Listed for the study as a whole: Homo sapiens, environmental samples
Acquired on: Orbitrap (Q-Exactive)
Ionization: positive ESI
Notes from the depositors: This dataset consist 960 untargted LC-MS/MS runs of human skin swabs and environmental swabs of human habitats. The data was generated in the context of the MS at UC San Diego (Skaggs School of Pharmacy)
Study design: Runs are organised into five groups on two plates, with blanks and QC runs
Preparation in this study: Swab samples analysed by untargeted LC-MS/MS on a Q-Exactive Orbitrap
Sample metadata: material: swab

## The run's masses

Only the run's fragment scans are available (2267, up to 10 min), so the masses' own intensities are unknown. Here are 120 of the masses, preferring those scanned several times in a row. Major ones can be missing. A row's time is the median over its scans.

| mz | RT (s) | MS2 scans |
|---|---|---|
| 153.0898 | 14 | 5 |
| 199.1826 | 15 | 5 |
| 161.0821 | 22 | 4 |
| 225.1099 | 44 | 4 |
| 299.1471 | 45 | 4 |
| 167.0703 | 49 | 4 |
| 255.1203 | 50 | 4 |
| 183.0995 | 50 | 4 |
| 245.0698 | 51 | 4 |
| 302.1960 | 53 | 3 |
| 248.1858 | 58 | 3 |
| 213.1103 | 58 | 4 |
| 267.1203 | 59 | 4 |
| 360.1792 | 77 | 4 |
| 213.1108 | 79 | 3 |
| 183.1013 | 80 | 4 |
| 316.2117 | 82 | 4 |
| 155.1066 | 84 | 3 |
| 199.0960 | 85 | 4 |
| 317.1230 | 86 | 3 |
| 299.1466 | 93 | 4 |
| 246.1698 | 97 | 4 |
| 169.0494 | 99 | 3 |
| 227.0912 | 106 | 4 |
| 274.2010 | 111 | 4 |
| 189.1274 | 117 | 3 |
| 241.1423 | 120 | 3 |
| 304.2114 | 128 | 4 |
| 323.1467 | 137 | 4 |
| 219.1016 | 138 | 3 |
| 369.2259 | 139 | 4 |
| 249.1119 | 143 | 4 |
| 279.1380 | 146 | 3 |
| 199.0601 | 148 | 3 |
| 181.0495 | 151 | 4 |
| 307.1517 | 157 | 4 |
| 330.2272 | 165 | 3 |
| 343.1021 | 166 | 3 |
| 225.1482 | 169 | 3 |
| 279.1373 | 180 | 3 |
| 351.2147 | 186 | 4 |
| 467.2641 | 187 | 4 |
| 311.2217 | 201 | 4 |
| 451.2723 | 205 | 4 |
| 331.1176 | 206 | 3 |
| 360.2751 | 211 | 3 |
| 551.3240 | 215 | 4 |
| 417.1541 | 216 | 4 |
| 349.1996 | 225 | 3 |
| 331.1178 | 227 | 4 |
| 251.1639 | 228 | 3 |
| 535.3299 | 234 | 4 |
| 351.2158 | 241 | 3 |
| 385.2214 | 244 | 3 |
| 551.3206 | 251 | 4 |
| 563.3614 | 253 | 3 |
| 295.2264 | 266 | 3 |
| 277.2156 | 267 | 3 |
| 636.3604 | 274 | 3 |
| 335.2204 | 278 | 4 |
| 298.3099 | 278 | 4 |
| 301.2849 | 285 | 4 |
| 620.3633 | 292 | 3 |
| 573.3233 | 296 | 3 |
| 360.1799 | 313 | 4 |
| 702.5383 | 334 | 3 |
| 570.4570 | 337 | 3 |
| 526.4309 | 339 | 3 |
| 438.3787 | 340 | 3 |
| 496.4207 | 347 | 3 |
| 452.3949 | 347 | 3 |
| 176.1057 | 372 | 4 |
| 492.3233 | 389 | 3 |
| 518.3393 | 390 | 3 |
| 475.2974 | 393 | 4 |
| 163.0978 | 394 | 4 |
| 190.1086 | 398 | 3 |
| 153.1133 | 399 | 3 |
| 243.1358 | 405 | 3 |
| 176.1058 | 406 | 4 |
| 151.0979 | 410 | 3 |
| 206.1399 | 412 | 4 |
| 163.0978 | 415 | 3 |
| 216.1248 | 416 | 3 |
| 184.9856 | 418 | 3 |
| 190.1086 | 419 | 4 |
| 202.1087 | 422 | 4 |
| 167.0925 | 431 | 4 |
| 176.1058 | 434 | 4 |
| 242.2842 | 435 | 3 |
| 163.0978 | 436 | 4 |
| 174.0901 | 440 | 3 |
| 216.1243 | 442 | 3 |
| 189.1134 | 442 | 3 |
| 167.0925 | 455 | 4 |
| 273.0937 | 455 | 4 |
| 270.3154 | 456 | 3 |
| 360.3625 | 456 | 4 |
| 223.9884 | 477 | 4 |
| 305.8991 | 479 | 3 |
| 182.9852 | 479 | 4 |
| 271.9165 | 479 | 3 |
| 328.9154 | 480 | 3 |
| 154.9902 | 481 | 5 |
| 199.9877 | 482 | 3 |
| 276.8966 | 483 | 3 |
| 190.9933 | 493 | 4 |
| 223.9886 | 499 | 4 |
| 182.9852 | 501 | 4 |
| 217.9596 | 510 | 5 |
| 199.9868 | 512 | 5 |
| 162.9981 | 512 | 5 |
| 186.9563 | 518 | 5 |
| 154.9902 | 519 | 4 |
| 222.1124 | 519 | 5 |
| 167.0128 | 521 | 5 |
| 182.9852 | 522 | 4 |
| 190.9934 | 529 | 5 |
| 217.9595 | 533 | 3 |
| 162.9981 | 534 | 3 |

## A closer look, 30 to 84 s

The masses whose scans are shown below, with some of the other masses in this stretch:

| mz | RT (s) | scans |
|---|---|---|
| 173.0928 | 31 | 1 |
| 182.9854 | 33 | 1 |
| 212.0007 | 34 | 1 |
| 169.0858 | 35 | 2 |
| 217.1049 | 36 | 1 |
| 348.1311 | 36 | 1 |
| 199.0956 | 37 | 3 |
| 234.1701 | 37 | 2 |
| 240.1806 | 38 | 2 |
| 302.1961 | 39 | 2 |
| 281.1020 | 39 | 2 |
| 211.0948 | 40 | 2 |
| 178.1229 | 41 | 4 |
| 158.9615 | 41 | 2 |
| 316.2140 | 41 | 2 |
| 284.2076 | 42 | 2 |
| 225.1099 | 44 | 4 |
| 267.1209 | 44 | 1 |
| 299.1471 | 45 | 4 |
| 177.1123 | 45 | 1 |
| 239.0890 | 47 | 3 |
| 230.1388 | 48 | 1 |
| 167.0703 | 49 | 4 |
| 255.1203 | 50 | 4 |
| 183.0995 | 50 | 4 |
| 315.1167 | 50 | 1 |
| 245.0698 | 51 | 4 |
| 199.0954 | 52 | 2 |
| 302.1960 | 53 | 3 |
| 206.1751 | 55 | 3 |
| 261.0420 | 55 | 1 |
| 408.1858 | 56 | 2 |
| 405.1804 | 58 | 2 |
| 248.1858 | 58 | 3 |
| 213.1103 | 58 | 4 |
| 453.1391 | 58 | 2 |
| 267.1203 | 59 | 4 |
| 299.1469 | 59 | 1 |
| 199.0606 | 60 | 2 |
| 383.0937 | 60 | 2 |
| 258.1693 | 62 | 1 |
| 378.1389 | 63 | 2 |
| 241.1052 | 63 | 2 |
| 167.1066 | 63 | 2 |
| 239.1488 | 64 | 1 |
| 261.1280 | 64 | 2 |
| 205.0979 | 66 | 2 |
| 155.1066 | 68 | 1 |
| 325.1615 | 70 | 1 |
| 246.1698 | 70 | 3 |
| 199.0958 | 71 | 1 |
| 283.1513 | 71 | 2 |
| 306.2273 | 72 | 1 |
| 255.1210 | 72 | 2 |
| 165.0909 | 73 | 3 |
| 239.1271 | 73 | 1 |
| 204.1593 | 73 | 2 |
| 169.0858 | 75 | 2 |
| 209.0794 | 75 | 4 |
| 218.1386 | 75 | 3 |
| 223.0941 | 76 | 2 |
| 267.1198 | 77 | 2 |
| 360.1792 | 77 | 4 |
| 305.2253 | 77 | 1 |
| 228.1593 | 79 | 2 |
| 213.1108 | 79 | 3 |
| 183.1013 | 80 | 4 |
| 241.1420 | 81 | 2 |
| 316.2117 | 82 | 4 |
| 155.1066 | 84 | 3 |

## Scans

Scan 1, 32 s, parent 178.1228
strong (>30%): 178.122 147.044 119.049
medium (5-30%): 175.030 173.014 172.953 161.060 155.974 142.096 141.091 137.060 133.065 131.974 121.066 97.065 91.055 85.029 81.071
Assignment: Best ion formula, uncertain: C11H16NO+.
Peaks:
91.055 C7H7+ (loss of C4H9NO)
97.065 C6H9O+ (loss of C5H7N)
119.049 C8H7O+ (loss of C3H9N)
133.065 C9H9O+ (loss of C2H7N)
178.122 precursor

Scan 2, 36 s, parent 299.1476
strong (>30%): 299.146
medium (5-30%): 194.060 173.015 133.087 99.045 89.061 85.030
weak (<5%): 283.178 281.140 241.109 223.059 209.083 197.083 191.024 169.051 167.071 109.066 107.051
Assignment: Best ion formula, uncertain: C13H24NaO6+. This scan alone may not settle the call.

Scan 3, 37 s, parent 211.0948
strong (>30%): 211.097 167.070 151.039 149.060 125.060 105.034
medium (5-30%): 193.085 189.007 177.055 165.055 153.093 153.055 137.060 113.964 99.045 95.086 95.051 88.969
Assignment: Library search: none. No formula scored well. Mass differences fit H2O to 193.085. By mass alone: 153.055 C8H9O3+, 125.060 C7H9O2+, 99.045 C5H7O2+, 95.086 C7H11+.

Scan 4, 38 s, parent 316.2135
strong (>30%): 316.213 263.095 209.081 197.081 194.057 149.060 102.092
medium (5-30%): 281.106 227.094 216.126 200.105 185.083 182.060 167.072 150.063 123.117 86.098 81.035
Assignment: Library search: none. No formula scored well. By mass alone: 123.117 C9H15+, 102.092 C5H12NO+.

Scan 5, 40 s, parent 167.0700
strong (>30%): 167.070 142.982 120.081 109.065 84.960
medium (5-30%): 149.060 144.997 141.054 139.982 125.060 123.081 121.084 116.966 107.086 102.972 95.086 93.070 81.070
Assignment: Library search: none. No formula scored well. Mass differences fit H2O to 149.060, C2H2O to 125.060, C2H2O3 to 93.070, C3H2O3 to 81.070. By mass alone: 125.060 C7H9O2+, 109.065 C7H9O+, 107.086 C8H11+, 95.086 C7H11+, 93.070 C7H9+, 81.070 C6H9+.

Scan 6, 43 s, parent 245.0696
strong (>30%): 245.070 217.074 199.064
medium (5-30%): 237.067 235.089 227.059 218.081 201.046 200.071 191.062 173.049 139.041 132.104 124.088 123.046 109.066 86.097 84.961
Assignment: Likely metal adduct ion.

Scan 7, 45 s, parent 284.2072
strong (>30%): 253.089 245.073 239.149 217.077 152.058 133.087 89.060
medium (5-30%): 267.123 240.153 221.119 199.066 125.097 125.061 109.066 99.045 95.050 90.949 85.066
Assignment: The ion is C12H30NO6+. This scan alone may not settle the call.

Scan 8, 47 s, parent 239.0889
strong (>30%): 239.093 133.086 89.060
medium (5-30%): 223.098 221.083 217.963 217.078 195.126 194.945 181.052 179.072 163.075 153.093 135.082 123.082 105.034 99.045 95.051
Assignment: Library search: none. No formula scored well. By mass alone: 89.060 C4H9O2+. Often a marker: 89.060 (polyethylene glycol unit); isomers are possible.

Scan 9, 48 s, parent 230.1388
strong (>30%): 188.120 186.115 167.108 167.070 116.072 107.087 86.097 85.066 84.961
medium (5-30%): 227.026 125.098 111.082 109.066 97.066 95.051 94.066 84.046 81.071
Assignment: The ion is C11H20NO4+.

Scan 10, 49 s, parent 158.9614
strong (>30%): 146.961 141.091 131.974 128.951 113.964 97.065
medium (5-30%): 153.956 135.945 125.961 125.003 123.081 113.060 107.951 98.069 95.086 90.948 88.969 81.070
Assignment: Likely salt cluster ion.

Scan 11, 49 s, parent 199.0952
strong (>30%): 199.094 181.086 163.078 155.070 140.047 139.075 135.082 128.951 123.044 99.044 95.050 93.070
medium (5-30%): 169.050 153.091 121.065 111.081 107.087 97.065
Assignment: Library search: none. No formula scored well. Mass differences fit H2O to 181.086, CH2O2 to 153.091, C2H4O2 to 139.075. By mass alone: 155.070 C8H11O3+, 123.044 C7H7O2+, 121.065 C8H9O+, 111.081 C7H11O+, 99.044 C5H7O2+, 97.065 C6H9O+, 95.050 C6H7O+, 93.070 C7H9+.

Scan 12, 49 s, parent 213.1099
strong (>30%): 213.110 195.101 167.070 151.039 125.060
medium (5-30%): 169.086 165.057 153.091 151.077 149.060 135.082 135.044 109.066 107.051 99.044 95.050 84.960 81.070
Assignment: Best ion formula, uncertain: C9H18NaO4+. The call may need more than this one scan. Much of the strong signal is not assigned to this ion.

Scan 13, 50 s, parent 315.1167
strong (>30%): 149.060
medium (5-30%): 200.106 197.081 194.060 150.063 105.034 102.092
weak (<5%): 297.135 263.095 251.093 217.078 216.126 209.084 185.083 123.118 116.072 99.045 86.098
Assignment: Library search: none. Tentative formulas, best first: C17H19N2O2S+ 0.17. By mass alone: 102.092 C5H12NO+.

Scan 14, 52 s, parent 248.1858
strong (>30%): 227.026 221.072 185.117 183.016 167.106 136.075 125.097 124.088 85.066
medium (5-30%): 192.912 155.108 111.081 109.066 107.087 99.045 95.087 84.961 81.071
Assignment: Best ion formula, uncertain: C12H26NO4+.

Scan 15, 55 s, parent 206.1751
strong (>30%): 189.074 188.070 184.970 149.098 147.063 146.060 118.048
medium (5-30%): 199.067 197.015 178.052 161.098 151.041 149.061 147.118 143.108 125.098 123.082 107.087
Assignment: Best ion formula, uncertain: C10H24NO3+. Much of the strong signal is not assigned to this ion.

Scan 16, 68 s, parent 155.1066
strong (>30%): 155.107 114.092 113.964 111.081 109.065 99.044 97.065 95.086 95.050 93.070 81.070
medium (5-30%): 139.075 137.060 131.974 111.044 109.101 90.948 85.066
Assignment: Likely formula C9H14O2 ([M+H]+, ion C9H15O2+).
Peaks:
81.070 C6H9+ (loss of C3H6O2)
93.070 C7H9+ (loss of C2H6O2)
95.050 C6H7O+ (loss of C3H8O)
95.086 C7H11+ (loss of C2H4O2)
97.065 C6H9O+ (loss of C3H6O)
99.044 C5H7O2+ (loss of C4H8)
109.065 C7H9O+ (loss of C2H6O)
109.101 C8H13+ (loss of CH2O2)
111.044 C6H7O2+ (loss of C3H8)
111.081 C7H11O+ (loss of C2H4O)
139.075 C8H11O2+ (loss of CH4)
155.107 precursor

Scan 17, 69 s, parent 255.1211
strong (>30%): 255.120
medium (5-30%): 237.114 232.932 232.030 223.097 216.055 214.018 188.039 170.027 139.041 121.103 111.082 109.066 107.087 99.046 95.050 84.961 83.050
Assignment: Best ion formula, uncertain: C11H20NaO5+. The call may need more than this one scan.

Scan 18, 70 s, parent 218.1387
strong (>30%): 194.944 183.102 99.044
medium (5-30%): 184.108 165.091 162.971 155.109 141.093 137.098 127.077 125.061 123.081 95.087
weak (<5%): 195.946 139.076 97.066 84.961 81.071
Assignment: The ion is C10H20NO4+. This scan alone may not settle the call.
Peaks:
99.044 C5H7O2+ (loss of C5H13NO2)
165.091 C10H13O2+ (loss of 2 H2O + NH3)
183.102 C10H15O3+ (loss of H2O + NH3)

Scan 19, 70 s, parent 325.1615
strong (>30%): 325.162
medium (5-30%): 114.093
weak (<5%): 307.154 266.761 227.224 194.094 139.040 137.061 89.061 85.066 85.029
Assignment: Best ion formula, uncertain: C15H26NaO6+. This scan alone may not settle the call.

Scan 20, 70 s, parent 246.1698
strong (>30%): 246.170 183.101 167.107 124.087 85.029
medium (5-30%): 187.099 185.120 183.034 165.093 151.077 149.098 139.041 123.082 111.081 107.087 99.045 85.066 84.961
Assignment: Best ion formula, uncertain: C12H24NO4+.

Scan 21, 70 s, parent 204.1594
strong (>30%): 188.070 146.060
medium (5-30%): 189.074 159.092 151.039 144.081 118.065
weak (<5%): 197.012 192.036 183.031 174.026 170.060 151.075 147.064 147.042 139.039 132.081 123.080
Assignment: Best ion formula, uncertain: C10H22NO3+. This scan alone may not settle the call. Much of the strong signal is not assigned to this ion.

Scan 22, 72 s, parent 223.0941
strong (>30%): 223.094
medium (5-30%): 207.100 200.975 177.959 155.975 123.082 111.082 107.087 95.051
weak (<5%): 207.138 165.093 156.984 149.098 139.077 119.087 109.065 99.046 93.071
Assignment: The ion is C10H16NaO4+. This scan alone may not settle the call.

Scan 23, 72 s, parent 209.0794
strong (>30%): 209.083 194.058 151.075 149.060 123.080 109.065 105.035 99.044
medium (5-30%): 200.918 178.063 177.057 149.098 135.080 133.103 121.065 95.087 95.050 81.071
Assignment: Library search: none. No formula scored well. By mass alone: 121.065 C8H9O+, 109.065 C7H9O+, 99.044 C5H7O2+, 95.050 C6H7O+.

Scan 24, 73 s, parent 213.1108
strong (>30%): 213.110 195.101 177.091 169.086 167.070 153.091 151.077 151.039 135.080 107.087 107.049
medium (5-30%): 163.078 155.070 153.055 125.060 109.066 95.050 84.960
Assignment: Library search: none. No formula scored well. Mass differences fit H2O to 195.101, 2 H2O to 177.091, C2H6O to 167.070, C2H4O2 to 153.091. By mass alone: 155.070 C8H11O3+, 125.060 C7H9O2+, 107.049 C7H7O+, 95.050 C6H7O+.

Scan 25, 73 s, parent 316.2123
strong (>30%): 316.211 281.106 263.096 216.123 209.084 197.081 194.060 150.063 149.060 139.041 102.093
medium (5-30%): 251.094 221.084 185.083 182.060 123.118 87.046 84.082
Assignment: The ion is C16H30NO5+. This scan alone may not settle the call. Much of the strong signal is not assigned to this ion.

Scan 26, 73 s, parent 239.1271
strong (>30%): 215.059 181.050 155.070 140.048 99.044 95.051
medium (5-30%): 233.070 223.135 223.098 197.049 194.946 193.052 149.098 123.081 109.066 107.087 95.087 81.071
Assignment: Best ion formula, uncertain: C13H19O4+. The call may need more than this one scan. Much of the strong signal is not assigned to this ion.

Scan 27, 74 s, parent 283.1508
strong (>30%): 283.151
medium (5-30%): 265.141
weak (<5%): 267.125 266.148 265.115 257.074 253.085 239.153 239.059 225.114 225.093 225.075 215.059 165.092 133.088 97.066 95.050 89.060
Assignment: Best ion formula, uncertain: C13H24NaO5+. This scan alone may not settle the call.

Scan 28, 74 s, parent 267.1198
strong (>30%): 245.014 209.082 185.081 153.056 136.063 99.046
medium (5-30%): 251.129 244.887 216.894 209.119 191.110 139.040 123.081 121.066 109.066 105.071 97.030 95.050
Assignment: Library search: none. No formula scored well.

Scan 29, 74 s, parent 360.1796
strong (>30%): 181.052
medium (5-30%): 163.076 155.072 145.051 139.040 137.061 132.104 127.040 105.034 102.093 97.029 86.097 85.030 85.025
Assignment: Best ion formula, uncertain: C20H26NO5+. Likely class: Benzene and substituted derivatives. This scan alone may not settle the call.
Peaks:
97.029 C5H5O2+
105.034 C7H5O+
163.076 C10H11O2+ (loss of C10H15NO3)
181.052 C12H7NO+•

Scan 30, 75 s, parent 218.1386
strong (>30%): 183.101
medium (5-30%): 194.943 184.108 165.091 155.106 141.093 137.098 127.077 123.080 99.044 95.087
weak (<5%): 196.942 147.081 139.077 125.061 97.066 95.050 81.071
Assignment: Likely formula C10H16O4 ([M+NH4]+, ion C10H20NO4+). This scan alone may not settle the call.
Peaks:
99.044 C5H7O2+ (loss of C5H13NO2)
155.106 C9H15O2+ (loss of CH5NO2)
165.091 C10H13O2+ (loss of 2 H2O + NH3)
183.101 C10H15O3+ (loss of H2O + NH3)

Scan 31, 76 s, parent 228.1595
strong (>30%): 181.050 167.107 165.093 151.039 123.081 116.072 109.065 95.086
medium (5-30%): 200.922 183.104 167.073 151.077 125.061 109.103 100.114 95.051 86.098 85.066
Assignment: The ion is C12H22NO3+. This scan alone may not settle the call.

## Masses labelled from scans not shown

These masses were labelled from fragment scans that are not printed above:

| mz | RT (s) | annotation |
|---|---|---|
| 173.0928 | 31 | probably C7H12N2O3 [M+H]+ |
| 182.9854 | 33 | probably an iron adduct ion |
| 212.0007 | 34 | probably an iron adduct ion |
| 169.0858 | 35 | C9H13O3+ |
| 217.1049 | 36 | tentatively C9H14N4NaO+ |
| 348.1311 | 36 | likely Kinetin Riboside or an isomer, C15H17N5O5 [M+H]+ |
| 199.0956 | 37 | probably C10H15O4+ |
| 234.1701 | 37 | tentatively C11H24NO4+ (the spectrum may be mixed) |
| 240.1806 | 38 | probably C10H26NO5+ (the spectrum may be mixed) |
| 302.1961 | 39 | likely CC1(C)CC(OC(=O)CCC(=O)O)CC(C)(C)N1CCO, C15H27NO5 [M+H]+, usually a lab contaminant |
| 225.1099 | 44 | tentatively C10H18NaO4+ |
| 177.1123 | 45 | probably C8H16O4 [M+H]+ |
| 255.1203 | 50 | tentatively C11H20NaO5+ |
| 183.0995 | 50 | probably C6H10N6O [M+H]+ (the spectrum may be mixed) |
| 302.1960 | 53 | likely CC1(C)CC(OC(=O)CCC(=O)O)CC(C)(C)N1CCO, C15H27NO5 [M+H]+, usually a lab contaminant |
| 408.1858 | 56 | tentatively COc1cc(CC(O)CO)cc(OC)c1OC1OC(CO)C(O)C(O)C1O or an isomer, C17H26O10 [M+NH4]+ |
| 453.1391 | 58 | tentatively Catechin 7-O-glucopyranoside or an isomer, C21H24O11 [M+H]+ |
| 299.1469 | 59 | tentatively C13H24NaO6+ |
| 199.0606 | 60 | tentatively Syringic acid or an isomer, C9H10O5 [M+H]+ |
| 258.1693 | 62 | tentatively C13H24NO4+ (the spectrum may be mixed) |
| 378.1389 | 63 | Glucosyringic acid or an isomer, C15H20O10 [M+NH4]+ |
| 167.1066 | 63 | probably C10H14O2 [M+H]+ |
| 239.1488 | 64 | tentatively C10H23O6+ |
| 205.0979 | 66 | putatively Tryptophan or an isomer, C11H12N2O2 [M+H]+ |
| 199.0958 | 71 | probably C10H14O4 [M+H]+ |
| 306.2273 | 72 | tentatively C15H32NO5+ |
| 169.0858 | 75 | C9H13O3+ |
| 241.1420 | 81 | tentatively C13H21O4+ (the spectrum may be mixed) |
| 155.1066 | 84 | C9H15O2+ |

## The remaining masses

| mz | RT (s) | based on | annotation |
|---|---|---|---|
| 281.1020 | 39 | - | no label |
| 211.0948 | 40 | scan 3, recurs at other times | no label (perhaps background, or a peak's tail) |
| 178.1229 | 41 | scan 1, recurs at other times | tentatively C11H16NO+ (perhaps background, or a peak's tail) |
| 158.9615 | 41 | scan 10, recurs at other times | probably a salt cluster ion (perhaps background, or a peak's tail) |
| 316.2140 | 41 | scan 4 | no label |
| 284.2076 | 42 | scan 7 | probably C12H30NO6+ |
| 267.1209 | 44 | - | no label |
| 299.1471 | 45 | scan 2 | tentatively C13H24NaO6+ |
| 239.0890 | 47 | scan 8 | no label |
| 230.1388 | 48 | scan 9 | probably C11H20NO4+ |
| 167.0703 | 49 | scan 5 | no label |
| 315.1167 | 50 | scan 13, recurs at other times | no label (perhaps background, or a peak's tail) |
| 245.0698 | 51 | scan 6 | probably a metal adduct ion |
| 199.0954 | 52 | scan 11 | no label |
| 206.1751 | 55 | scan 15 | tentatively C10H24NO3+ (the spectrum may be mixed) |
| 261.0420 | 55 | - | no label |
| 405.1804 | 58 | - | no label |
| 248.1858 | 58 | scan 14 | tentatively C12H26NO4+ |
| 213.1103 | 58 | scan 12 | tentatively C9H18NaO4+ (the spectrum may be mixed) |
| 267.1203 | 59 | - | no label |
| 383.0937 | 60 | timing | probably [M+Na]+ of the molecule that gives 378.1389 (Glucosyringic acid or an isomer) |
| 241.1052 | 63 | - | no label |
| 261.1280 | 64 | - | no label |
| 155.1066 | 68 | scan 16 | probably C9H14O2 [M+H]+ |
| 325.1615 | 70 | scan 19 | tentatively C15H26NaO6+ |
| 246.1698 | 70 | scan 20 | tentatively C12H24NO4+ |
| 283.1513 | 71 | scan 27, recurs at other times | tentatively C13H24NaO5+ (perhaps background, or a peak's tail) |
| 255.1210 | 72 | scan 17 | tentatively C11H20NaO5+ |
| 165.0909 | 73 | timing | probably [M+H-2H2O]+ of the molecule that gives 218.1386 (C10H16O4) |
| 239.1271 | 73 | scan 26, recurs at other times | tentatively C13H19O4+ (the spectrum may be mixed) (perhaps background, or a peak's tail) |
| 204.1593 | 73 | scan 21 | tentatively C10H22NO3+ (the spectrum may be mixed) |
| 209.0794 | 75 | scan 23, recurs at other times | no label (perhaps background, or a peak's tail) |
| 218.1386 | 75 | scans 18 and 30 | probably C10H16O4 [M+NH4]+ |
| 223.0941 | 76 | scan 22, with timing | probably [M+Na]+ of the molecule that gives 218.1386 (C10H16O4) |
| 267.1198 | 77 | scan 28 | no label |
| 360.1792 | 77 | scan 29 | tentatively C20H26NO5+ |
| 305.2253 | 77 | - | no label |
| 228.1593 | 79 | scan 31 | probably C12H22NO3+ |
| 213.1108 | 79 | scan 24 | no label |
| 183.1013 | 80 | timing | probably [M+H-H2O]+ of the molecule that gives 218.1386 (C10H16O4) |
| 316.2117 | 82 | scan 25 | probably C16H30NO5+ (the spectrum may be mixed) |

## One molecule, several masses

- At 63 s, 2 masses probably come from one molecule, Glucosyringic acid or an isomer (C15H20O10): 378.1389 [M+NH4]+ and 383.0937 [M+Na]+.
- At 75 s, 4 masses probably come from one molecule, C10H16O4: 218.1386 [M+NH4]+, 223.0941 [M+Na]+, 183.1013 [M+H-H2O]+ and 165.0909 [M+H-2H2O]+.